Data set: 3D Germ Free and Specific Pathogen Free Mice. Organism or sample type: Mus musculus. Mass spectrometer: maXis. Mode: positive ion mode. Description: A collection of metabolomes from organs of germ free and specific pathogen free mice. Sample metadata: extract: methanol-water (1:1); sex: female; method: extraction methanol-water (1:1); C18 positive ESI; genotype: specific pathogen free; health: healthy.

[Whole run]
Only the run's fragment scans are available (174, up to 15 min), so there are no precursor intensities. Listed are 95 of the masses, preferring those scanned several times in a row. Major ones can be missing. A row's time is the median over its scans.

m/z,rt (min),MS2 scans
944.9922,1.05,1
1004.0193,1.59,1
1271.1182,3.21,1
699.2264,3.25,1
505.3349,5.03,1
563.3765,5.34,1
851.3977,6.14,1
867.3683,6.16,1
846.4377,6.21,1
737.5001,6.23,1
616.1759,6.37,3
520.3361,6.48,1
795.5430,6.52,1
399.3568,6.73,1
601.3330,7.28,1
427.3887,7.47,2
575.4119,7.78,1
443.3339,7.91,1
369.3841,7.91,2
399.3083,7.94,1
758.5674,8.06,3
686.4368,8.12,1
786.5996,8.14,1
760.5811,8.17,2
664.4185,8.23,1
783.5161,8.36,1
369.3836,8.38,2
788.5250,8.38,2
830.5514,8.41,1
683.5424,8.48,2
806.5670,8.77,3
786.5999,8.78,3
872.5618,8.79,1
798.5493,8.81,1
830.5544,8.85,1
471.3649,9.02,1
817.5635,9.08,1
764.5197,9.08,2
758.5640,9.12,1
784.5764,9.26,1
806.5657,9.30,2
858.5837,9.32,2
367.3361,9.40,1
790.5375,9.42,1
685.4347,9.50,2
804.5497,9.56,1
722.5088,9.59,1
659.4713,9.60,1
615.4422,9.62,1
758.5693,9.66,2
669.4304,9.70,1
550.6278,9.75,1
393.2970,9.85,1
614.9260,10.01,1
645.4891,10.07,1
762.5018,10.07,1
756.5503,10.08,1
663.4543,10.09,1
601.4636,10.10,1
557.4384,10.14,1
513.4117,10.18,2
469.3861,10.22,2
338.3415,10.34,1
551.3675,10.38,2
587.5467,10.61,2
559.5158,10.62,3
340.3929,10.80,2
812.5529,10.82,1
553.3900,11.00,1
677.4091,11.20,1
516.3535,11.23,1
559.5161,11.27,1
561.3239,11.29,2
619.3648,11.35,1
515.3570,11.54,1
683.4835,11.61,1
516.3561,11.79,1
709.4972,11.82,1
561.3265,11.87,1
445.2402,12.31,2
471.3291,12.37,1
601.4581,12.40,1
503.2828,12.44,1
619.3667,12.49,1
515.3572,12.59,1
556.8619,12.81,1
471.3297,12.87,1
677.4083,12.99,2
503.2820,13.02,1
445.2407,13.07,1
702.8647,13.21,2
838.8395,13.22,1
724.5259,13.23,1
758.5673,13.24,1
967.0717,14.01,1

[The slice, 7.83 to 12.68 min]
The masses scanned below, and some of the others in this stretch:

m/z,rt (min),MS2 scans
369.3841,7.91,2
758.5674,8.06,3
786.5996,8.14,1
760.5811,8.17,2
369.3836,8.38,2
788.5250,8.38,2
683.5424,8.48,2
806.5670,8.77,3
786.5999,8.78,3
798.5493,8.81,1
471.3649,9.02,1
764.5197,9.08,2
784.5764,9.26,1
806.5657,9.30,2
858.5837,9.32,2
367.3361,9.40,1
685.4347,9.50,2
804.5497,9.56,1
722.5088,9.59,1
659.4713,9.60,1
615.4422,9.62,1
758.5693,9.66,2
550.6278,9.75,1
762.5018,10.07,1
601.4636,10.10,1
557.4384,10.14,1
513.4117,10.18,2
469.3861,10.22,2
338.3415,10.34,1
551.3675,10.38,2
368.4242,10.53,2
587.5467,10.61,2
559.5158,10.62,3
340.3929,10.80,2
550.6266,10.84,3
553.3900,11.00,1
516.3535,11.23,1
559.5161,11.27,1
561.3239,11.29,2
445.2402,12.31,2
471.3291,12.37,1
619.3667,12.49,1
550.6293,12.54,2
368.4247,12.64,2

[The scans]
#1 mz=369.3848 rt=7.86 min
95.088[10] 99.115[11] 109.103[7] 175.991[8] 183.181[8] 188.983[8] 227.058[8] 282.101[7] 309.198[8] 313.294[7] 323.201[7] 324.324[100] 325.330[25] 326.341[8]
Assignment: Ion formula probably C23H49N2O+. This scan alone may not settle the call.

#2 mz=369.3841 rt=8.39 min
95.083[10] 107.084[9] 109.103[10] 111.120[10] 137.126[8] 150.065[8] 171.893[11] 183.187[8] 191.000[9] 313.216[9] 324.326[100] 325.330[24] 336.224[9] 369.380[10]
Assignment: C23H49N2O+; most likely C23H48N2O as [M+H]+. No structure assigned. Estimated probability 0.81.
Peak formulas, by exact mass: 324.326: C21H42NO+; 369.380: precursor
Chance of each structure for C23H48N2O [M+H]+: Stearamidopropyl dimethylamine, CCCCCCCCCCCCCCCCCC(=O)NCCCN(C)C 0.39; N-[3-(dimethylamino)propyl]-16-methylheptadecanamide, CC(C)CCCCCCCCCCCCCCC(=O)NCCCN(C)C 0.17; N-[1-(dimethylamino)propan-2-yl]octadecanamide, CCCCCCCCCCCCCCCCCC(=O)NC(C)CN(C)C 0.06; not listed 0.38

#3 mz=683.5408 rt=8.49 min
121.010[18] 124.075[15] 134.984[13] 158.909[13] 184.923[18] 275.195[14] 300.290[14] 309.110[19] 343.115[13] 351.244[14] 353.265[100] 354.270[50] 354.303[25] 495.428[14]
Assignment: Ion formula probably C38H76NaO8+. This scan alone may not settle the call. Some main peaks are unassigned, so the spectrum may be mixed.

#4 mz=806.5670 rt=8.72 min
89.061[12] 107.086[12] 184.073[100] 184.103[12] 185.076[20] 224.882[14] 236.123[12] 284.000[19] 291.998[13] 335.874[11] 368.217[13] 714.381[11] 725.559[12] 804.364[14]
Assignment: Probably PC 38:6, C46H80NO8P, as [M+H]+.

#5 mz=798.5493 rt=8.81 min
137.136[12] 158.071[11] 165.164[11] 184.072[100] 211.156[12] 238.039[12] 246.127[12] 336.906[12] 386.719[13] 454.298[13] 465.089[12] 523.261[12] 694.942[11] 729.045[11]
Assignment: Fragments with one fitting formula: 165.164 C12H21+, 158.071 C9H8N3+. No formula scored well. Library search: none.

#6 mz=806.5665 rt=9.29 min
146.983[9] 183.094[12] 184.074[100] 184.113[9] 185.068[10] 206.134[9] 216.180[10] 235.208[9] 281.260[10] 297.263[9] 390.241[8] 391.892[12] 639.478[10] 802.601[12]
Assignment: C46H81NO8P+; most likely C46H80NO8P as [M+H]+. No structure assigned. Estimated probability 0.76. Class: Glycerophospholipids.
Peak formulas, by exact mass: 146.983: C4H4O4P+; 184.074: C5H15NO4P+; 184.113: C13H14N+

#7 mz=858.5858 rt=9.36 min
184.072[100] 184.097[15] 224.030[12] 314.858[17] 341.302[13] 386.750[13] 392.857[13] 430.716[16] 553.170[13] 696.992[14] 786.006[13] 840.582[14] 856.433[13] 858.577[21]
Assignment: C46H85NO11P+; most likely C46H84NO11P as [M+H]+. No structure assigned. Estimated probability 0.71.
Peak formulas, by exact mass: 184.072: C5H15NO4P+; 184.097: C9H14NO3+; 224.030: C10H8O6+•; 858.577: precursor

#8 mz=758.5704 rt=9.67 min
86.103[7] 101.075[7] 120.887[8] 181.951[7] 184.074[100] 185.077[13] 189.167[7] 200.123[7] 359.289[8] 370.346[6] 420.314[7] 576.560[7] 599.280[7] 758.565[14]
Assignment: C42H81NO8P+; most likely C42H80NO8P as [M+H]+. No structure assigned. Estimated probability 0.81.
Peak formulas, by exact mass: 184.074: C5H15NO4P+; 370.346: C26H44N+; 758.565: precursor

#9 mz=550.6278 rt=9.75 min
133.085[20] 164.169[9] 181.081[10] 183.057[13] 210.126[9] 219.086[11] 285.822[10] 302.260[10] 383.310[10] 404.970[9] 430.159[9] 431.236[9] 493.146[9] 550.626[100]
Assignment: Ion formula probably C38H80N+.

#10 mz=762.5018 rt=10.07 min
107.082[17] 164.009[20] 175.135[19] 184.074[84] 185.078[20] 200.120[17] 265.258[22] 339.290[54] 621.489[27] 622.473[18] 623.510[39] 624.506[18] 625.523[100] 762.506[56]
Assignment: Ion formula probably C41H74NNaO8P+. This ion alone may not settle the call. Estimated probability 0.81.
Peak formulas, by exact mass: 164.009: C2H8NNaO4P+; 175.135: C12H17N+•; 339.290: C21H39O3+; 762.506: precursor

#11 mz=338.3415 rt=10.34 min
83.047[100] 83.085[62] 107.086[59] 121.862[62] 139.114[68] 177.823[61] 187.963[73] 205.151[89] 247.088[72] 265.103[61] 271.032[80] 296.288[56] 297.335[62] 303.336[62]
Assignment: Ion formula probably C22H44NO+. This spectrum alone may not be enough to confirm it. Some main peaks are unassigned, so the spectrum may be mixed.

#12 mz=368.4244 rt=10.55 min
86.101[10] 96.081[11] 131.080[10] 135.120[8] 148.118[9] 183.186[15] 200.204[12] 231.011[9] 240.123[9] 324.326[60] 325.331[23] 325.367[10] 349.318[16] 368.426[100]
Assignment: Ion formula probably C25H54N+. Some main peaks are unassigned, so the spectrum may be mixed.

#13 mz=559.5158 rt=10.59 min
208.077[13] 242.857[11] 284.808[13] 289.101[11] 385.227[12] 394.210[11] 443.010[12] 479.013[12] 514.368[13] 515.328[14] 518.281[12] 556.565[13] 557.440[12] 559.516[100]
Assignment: Ion formula probably C34H68N2NaO2+. This ion alone may not settle the call.

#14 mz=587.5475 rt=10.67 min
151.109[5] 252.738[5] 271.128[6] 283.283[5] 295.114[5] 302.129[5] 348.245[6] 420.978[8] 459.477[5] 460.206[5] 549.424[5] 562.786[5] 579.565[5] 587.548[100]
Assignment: Composition C36H72N2NaO2+; not identified further. This ion alone may not settle the call.

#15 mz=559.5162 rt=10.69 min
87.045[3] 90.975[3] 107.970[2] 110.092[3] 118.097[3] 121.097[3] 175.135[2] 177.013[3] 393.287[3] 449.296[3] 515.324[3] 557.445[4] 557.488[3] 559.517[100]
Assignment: Ion formula probably C34H68N2NaO2+. This ion alone may not settle the call.

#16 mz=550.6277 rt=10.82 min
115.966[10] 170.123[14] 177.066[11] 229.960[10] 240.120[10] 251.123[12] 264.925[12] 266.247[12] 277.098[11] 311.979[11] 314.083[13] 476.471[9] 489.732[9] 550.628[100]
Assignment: Ion formula probably C38H80N+. This scan alone may not settle the call.

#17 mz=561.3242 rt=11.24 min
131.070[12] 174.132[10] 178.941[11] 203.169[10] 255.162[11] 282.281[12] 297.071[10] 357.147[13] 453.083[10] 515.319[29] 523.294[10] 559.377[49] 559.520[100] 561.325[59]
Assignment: Neutral losses: CH2O2 to 515.319. Fragments with one fitting formula: 131.070 C6H11O3+. No formula scored well. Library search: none.

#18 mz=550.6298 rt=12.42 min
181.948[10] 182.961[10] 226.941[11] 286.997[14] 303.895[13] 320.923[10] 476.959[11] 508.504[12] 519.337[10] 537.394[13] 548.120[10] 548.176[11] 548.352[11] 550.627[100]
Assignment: Ion formula probably C38H80N+. This scan alone may not settle the call. Some main peaks are unassigned, so the spectrum may be mixed.

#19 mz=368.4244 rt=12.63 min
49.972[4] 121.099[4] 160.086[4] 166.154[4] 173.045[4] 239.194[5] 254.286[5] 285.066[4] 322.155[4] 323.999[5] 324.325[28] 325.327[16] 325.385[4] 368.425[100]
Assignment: Ion formula probably C25H54N+.

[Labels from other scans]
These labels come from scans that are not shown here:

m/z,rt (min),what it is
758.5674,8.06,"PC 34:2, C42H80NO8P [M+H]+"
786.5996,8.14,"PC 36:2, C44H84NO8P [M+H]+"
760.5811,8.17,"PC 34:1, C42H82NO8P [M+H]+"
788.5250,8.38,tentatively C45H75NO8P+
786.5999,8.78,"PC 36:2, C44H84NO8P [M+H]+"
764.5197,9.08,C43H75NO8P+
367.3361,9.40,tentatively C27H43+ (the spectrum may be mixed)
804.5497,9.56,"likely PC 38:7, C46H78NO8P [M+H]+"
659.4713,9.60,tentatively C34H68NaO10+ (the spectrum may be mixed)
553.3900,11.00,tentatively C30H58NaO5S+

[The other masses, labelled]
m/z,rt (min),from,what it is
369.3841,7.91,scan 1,tentatively C23H49N2O+
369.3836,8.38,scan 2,probably C23H48N2O [M+H]+
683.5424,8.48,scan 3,tentatively C38H76NaO8+ (the spectrum may be mixed)
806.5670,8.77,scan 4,"likely PC 38:6, C46H80NO8P [M+H]+"
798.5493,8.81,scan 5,unassigned
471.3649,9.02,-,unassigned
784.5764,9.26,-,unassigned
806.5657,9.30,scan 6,probably C46H80NO8P [M+H]+
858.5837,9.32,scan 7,probably C46H84NO11P [M+H]+
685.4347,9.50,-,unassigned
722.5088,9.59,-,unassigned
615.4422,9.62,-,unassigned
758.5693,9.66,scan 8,probably C42H80NO8P [M+H]+
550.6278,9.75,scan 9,tentatively C38H80N+
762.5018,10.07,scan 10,tentatively C41H74NNaO8P+
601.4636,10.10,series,"probably an ethoxylated polymer, in a series with steps of C2H4O"
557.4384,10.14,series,"probably an ethoxylated polymer, in a series with steps of C2H4O"
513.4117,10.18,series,"probably an ethoxylated polymer, in a series with steps of C2H4O"
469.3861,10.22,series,"probably an ethoxylated polymer, in a series with steps of C2H4O"
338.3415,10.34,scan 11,tentatively C22H44NO+ (the spectrum may be mixed)
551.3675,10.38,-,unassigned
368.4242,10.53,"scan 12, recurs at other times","tentatively C25H54N+ (the spectrum may be mixed) (perhaps background, or a peak's tail)"
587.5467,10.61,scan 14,probably C36H72N2NaO2+
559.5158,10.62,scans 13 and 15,tentatively C34H68N2NaO2+
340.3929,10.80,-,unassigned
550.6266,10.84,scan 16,tentatively C38H80N+
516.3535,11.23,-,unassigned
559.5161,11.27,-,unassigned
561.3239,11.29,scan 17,unassigned
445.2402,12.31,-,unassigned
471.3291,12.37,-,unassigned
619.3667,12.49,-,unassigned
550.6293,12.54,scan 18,tentatively C38H80N+ (the spectrum may be mixed)
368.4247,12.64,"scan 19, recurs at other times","tentatively C25H54N+ (perhaps background, or a peak's tail)"